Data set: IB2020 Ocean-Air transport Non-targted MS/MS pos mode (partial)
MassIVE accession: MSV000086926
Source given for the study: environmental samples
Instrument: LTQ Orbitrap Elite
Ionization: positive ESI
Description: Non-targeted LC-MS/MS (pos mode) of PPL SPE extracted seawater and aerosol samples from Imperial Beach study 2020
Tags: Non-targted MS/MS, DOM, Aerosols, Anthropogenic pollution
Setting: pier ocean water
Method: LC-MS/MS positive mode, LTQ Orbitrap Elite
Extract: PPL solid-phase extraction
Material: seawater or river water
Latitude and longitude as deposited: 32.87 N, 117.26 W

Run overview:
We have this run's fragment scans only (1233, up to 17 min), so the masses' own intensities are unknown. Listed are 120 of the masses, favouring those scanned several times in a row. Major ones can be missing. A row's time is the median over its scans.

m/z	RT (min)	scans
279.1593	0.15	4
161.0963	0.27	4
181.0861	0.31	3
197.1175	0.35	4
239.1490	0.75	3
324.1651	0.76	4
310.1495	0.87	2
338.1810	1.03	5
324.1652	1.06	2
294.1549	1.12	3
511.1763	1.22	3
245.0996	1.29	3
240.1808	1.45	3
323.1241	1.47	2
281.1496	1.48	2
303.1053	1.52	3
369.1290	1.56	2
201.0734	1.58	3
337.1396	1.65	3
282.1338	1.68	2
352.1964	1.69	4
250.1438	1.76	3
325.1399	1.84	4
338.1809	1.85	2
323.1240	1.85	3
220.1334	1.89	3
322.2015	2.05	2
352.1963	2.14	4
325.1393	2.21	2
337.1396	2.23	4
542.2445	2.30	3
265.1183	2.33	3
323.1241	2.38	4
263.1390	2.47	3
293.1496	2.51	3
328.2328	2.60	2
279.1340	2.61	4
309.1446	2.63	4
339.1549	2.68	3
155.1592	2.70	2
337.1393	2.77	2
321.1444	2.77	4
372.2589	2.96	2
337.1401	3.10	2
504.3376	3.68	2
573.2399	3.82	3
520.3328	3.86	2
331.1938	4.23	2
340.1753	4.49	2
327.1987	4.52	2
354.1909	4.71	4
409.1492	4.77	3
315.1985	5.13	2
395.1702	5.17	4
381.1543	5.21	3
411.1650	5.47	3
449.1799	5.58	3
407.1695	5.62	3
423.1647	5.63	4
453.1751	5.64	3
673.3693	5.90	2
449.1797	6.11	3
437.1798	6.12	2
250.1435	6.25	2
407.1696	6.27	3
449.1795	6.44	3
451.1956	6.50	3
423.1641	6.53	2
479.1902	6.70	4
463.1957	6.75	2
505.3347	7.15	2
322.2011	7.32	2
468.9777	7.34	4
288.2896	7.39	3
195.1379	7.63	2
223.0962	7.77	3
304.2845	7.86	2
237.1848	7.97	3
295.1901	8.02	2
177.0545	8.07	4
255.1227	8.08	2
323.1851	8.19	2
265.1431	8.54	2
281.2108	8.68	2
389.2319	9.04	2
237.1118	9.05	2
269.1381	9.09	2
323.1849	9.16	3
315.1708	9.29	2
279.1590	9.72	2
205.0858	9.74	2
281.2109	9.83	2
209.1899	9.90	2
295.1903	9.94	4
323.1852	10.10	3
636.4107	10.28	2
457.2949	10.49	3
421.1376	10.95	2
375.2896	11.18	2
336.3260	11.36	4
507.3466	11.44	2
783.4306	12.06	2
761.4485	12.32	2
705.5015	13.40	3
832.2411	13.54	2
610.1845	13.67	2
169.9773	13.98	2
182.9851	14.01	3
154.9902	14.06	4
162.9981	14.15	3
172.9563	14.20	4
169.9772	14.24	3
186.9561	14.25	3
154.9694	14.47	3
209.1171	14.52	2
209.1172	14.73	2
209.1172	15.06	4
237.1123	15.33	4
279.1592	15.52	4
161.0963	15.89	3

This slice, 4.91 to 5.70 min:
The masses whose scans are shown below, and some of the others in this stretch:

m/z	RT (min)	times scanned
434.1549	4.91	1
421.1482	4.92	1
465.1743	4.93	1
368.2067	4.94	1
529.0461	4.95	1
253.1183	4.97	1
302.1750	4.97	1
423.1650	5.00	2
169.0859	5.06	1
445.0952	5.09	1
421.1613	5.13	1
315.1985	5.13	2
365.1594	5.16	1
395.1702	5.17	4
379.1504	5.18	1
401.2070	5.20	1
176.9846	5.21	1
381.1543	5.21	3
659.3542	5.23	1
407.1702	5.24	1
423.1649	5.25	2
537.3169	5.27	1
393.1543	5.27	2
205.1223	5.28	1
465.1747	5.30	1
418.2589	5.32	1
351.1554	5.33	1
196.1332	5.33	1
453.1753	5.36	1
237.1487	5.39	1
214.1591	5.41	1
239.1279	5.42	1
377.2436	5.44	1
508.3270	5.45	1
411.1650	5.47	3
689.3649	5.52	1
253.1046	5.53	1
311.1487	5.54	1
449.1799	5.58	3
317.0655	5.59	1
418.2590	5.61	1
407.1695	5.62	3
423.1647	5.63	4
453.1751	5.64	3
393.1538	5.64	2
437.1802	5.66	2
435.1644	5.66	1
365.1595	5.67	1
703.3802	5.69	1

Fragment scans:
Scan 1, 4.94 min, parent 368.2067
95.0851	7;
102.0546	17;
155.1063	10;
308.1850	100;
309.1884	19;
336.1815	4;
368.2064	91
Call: C19H30NO6+; most likely C19H29NO6 as [M+H]+. No structure assigned.
Peak formulas, by exact mass: 368.2064 C19H30NO6+ precursor | 308.1850 C17H26NO4+ loss of C2H4O2 | 155.1063 C9H15O2+ | 102.0546 C4H8NO2+ | 95.0851 C7H11+

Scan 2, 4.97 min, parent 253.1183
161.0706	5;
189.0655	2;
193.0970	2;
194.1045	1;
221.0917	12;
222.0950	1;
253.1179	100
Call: C12H17N2O4+; most likely C12H16N2O4 as [M+H]+. No structure assigned. Likely class: Benzene and substituted derivatives.
Structure candidates for C12H16N2O4 [M+H]+, most likely first: COC(=O)Nc1cc(C)c(NC(=O)OC)cc1C (in silico) 11% | methyl 3-[5-(3-methoxy-3-oxopropyl)pyrazin-2-yl]propanoate, COC(=O)CCc1cnc(CCC(=O)OC)cn1 7% | COC(=O)CCc1cnc(CCC(=O)OC)nc1 3% | none of these 79%
Peak formulas, by exact mass: 253.1179 C12H17N2O4+ precursor | 221.0917 C11H13N2O3+ loss of CH4O | 194.1045 C10H14N2O2+• | 193.0970 C10H13N2O2+ loss of C2H4O2 | 189.0655 C10H9N2O2+ | 161.0706 C9H9N2O+ loss of C3H8O3

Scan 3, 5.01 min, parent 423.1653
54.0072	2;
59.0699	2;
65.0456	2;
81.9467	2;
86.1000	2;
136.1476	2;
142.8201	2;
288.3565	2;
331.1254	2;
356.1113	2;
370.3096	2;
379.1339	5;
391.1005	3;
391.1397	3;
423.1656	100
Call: The ion is C21H27O9+. This scan alone may not settle the call.

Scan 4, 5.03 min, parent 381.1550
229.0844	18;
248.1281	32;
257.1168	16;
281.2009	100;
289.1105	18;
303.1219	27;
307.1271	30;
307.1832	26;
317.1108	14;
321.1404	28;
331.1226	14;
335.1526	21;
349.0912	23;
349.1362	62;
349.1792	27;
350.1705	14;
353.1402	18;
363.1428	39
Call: Losses from the precursor: H2O to 363.1428.

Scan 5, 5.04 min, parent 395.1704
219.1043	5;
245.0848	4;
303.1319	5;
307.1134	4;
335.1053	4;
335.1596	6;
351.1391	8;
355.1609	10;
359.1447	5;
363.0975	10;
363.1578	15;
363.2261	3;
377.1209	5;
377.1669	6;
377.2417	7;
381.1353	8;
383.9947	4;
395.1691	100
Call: The ion is C20H27O8+. This scan alone may not settle the call.

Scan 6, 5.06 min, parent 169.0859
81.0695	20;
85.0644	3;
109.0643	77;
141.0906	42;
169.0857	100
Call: The ion is C9H13O3+.
Peak formulas, by exact mass: 169.0857 C9H13O3+ precursor | 141.0906 C8H13O2+ loss of CO | 109.0643 C7H9O+ loss of C2H4O2 | 85.0644 C5H9O+ loss of C4H4O2 | 81.0695 C6H9+ loss of C3H4O3

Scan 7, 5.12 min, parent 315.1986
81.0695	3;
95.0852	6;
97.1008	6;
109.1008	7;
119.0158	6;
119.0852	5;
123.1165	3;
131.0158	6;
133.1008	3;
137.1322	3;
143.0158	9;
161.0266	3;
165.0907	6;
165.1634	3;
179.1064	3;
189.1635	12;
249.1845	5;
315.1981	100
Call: The ion is best explained as C17H31O3S+.
Peak formulas, by exact mass: 315.1981 C17H31O3S+ precursor | 249.1845 C16H25O2+ | 189.1635 C14H21+ | 179.1064 C11H15O2+ | 165.1634 C12H21+ | 165.0907 C10H13O2+ | 161.0266 C6H9O3S+ | 143.0158 C6H7O2S+ | 137.1322 C10H17+ | 133.1008 C10H13+ | 131.0158 C5H7O2S+ | 123.1165 C9H15+ | 119.0852 C9H11+ | 119.0158 C4H7O2S+ | 109.1008 C8H13+ | 97.1008 C7H13+ | 95.0852 C7H11+ | 81.0695 C6H9+

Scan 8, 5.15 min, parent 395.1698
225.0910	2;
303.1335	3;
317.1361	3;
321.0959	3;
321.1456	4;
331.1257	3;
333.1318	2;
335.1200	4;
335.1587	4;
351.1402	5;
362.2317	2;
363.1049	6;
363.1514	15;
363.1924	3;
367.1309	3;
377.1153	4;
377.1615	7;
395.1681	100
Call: The ion is C20H27O8+. This scan alone may not settle the call.

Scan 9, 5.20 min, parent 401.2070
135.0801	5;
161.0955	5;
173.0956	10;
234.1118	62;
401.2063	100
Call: C22H29N2O5+; most likely C22H28N2O5 as [M+H]+. No structure assigned.
Structure candidates for C22H28N2O5 [M+H]+, most likely first: CC(Cc1ccc(OCC2CNC(=O)O2)cc1)NCC(O)COc1ccccc1 (in silico) 20% | none of these 80%
Peak formulas, by exact mass: 401.2063 C22H29N2O5+ precursor | 234.1118 C13H16NO3+ | 173.0956 C12H13O+ | 161.0955 C11H13O+ | 135.0801 C9H11O+

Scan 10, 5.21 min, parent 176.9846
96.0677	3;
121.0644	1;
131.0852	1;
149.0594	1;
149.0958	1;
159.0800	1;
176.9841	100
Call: No annotation.

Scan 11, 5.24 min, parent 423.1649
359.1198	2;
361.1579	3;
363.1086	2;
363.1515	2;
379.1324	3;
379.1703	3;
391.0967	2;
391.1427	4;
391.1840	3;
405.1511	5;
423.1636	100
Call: The ion is C21H27O9+. This scan alone may not settle the call.

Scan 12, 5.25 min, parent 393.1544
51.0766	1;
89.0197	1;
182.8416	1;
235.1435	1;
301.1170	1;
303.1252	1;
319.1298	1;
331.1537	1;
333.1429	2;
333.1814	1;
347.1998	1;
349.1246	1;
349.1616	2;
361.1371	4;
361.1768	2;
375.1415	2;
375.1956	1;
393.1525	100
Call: The ion is C20H25O8+. This scan alone may not settle the call.

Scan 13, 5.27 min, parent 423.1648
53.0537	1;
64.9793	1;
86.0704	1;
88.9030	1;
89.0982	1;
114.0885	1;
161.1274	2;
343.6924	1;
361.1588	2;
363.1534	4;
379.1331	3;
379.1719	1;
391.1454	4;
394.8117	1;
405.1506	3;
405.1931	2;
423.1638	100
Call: The ion is C21H27O9+. This scan alone may not settle the call.

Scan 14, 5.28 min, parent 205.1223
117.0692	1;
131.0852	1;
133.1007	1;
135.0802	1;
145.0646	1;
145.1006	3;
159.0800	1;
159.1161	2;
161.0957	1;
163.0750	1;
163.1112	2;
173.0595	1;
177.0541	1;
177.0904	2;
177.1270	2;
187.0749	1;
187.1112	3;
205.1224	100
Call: The ion is C13H17O2+.
Peak formulas, by exact mass: 205.1224 C13H17O2+ precursor | 187.1112 C13H15O+ loss of H2O | 177.1270 C12H17O+ loss of CO | 177.0904 C11H13O2+ loss of C2H4 | 163.1112 C11H15O+ loss of C2H2O | 163.0750 C10H11O2+ loss of C3H6 | 161.0957 C11H13O+ loss of C2H4O | 159.1161 C12H15+ loss of CH2O2 | 159.0800 C11H11O+ loss of C2H6O | 145.1006 C11H13+ loss of C2H4O2 | 145.0646 C10H9O+ loss of C3H8O | 135.0802 C9H11O+ loss of C4H6O | 133.1007 C10H13+ loss of C3H4O2 | 131.0852 C10H11+ loss of C3H6O2 | 117.0692 C9H9+ loss of C4H8O2

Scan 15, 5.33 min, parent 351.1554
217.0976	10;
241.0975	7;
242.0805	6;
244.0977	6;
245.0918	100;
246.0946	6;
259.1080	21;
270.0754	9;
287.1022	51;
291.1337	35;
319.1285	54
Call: The ion is C17H23N2O6+.
Peak formulas, by exact mass: 319.1285 C16H19N2O5+ loss of CH4O | 291.1337 C15H19N2O4+ loss of C2H4O2 | 287.1022 C15H15N2O4+ | 270.0754 C15H12NO4+ | 245.0918 C13H13N2O3+ | 242.0805 C14H12NO3+

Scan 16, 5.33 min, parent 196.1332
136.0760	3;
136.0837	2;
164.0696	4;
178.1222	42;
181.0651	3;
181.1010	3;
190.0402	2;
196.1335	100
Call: The ion is C11H18NO2+.
Peak formulas, by exact mass: 196.1335 C11H18NO2+ precursor | 178.1222 C11H16NO+ loss of H2O | 136.0760 C8H10NO+ loss of C3H8O

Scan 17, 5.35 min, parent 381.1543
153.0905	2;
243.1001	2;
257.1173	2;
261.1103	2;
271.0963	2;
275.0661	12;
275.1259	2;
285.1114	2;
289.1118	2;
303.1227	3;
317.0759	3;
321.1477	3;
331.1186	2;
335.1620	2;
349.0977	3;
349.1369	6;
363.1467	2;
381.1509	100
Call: The ion is C19H25O8+. This scan alone may not settle the call.

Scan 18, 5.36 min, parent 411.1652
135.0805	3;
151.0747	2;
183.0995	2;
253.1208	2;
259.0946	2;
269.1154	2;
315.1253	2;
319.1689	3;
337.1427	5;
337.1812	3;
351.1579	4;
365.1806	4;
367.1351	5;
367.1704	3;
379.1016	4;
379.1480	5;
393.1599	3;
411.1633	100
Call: Tentative composition C20H27O9+. This ion alone may not settle the call.

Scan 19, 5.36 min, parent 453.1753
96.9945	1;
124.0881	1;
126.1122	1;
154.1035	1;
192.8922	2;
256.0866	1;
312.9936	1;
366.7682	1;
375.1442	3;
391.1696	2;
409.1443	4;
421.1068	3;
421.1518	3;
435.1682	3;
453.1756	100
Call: Tentative composition C22H29O10+. This scan alone may not settle the call.

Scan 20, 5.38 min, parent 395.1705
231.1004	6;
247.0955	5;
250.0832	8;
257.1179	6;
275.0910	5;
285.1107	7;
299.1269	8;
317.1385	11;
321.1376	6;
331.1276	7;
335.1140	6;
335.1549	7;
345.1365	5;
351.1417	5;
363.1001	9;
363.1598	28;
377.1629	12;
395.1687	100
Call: C20H27O8+; most likely C20H26O8 as [M+H]+. No structure assigned.

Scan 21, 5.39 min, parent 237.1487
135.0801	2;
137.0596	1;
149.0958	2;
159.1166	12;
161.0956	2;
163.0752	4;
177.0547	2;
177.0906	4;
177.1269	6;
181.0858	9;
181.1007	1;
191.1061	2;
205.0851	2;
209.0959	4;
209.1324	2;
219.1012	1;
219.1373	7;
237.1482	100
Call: C14H21O3+; most likely C14H20O3 as [M+H]+. No structure assigned.
Peak formulas, by exact mass: 237.1482 C14H21O3+ precursor | 219.1373 C14H19O2+ loss of H2O | 191.1061 C12H15O2+ loss of C2H6O | 181.0858 C10H13O3+ loss of C4H8 | 177.1269 C12H17O+ loss of C2H4O2 | 177.0906 C11H13O2+ loss of C3H8O | 163.0752 C10H11O2+ loss of C4H10O | 161.0956 C11H13O+ loss of C3H8O2 | 159.1166 C12H15+ loss of C2H6O3 | 149.0958 C10H13O+ loss of C4H8O2 | 137.0596 C8H9O2+ | 135.0801 C9H11O+

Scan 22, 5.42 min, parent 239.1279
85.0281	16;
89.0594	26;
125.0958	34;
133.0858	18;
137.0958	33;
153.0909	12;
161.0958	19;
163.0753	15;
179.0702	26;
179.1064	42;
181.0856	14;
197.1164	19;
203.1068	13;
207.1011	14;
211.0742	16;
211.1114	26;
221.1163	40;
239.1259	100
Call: C13H19O4+; most likely C13H18O4 as [M+H]+. No structure assigned.
Peak formulas, by exact mass: 239.1259 C13H19O4+ precursor | 221.1163 C13H17O3+ loss of H2O | 207.1011 C12H15O3+ loss of CH4O | 203.1068 C13H15O2+ loss of 2 H2O | 197.1164 C11H17O3+ loss of C2H2O | 181.0856 C10H13O3+ loss of C3H6O | 179.1064 C11H15O2+ loss of C2H4O2 | 179.0702 C10H11O3+ loss of C3H8O | 163.0753 C10H11O2+ loss of C3H8O2 | 161.0958 C11H13O+ loss of C2H6O3 | 153.0909 C9H13O2+ loss of C4H6O2 | 137.0958 C9H13O+ | 133.0858 C6H13O3+ | 125.0958 C8H13O+ | 89.0594 C4H9O2+ | 85.0281 C4H5O2+

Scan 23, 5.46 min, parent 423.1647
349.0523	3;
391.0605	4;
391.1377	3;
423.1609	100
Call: The ion is C21H27O9+. This scan alone may not settle the call.

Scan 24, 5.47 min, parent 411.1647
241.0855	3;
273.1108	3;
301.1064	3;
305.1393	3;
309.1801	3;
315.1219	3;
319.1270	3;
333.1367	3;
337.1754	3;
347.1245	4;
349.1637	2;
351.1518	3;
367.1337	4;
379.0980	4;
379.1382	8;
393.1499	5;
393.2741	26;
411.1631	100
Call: Losses from the precursor: CH4O to 379.1382.

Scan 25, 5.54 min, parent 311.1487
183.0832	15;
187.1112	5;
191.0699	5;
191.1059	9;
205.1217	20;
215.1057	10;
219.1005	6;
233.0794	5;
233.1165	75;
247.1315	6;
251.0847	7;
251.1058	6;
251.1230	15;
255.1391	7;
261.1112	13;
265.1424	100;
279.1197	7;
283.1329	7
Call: C16H23O6+; most likely C16H22O6 as [M+H]+. No structure assigned.
Peak formulas, by exact mass: 265.1424 C15H21O4+ loss of CH2O2 | 261.1112 C15H17O4+ | 247.1315 C15H19O3+ loss of CH2O2 + H2O | 233.1165 C14H17O3+ loss of C2H6O3 | 233.0794 C13H13O4+ | 219.1005 C13H15O3+ loss of C3H8O3 | 215.1057 C14H15O2+ | 205.1217 C13H17O2+ | 191.1059 C12H15O2+ | 191.0699 C11H11O3+ | 187.1112 C13H15O+

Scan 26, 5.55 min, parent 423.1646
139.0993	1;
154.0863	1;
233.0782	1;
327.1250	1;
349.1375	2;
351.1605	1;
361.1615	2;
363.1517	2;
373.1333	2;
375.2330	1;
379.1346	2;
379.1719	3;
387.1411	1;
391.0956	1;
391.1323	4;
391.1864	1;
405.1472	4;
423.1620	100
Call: The ion is C21H27O9+. This scan alone may not settle the call.

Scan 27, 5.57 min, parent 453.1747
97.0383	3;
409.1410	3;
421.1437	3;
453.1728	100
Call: Tentative composition C22H29O10+. This scan alone may not settle the call.

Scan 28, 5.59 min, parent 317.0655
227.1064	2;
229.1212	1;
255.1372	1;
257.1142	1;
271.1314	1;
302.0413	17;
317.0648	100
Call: The ion is C16H13O7+. Likely class: Flavonoids.
Peak formulas, by exact mass: 317.0648 C16H13O7+ precursor | 302.0413 C15H10O7+•

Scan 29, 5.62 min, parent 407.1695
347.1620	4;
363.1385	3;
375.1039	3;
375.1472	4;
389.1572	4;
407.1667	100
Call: The ion is C21H27O8+. This scan alone may not settle the call.

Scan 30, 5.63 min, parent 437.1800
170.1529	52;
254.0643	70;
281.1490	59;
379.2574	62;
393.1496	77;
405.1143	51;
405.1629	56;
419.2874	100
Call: Tentative composition C22H29O9+. This scan alone may not settle the call.

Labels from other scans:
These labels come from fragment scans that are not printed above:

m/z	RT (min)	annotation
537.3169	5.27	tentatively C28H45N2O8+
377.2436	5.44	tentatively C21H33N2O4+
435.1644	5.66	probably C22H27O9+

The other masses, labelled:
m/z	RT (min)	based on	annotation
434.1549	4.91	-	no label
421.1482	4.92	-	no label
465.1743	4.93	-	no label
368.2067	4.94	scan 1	probably C19H29NO6 [M+H]+
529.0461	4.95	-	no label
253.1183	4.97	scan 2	probably C12H16N2O4 [M+H]+
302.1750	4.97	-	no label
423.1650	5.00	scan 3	probably C21H27O9+
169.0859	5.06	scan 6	C9H13O3+
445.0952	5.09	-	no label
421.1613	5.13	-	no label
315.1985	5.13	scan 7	C17H31O3S+
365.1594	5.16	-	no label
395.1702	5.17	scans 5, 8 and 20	probably C20H26O8 [M+H]+
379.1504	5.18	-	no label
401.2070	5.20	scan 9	probably C22H28N2O5 [M+H]+
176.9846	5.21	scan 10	no label
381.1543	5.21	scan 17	probably C19H25O8+
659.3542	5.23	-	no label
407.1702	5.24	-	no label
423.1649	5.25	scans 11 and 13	probably C21H27O9+
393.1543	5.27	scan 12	probably C20H25O8+
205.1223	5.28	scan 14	C13H17O2+
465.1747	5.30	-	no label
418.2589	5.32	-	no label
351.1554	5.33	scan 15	C17H23N2O6+
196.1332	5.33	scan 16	C11H18NO2+
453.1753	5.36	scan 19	tentatively C22H29O10+
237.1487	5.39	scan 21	probably C14H20O3 [M+H]+
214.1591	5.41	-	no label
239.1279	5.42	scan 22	probably C13H18O4 [M+H]+
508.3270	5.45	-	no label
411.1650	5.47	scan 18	tentatively C20H27O9+
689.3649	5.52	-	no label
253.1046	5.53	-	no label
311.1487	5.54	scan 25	probably C16H22O6 [M+H]+
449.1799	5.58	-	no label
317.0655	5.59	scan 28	C16H13O7+
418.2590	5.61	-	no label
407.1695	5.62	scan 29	probably C21H27O8+
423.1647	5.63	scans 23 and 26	probably C21H27O9+
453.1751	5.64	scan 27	tentatively C22H29O10+
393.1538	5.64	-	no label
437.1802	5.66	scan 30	tentatively C22H29O9+
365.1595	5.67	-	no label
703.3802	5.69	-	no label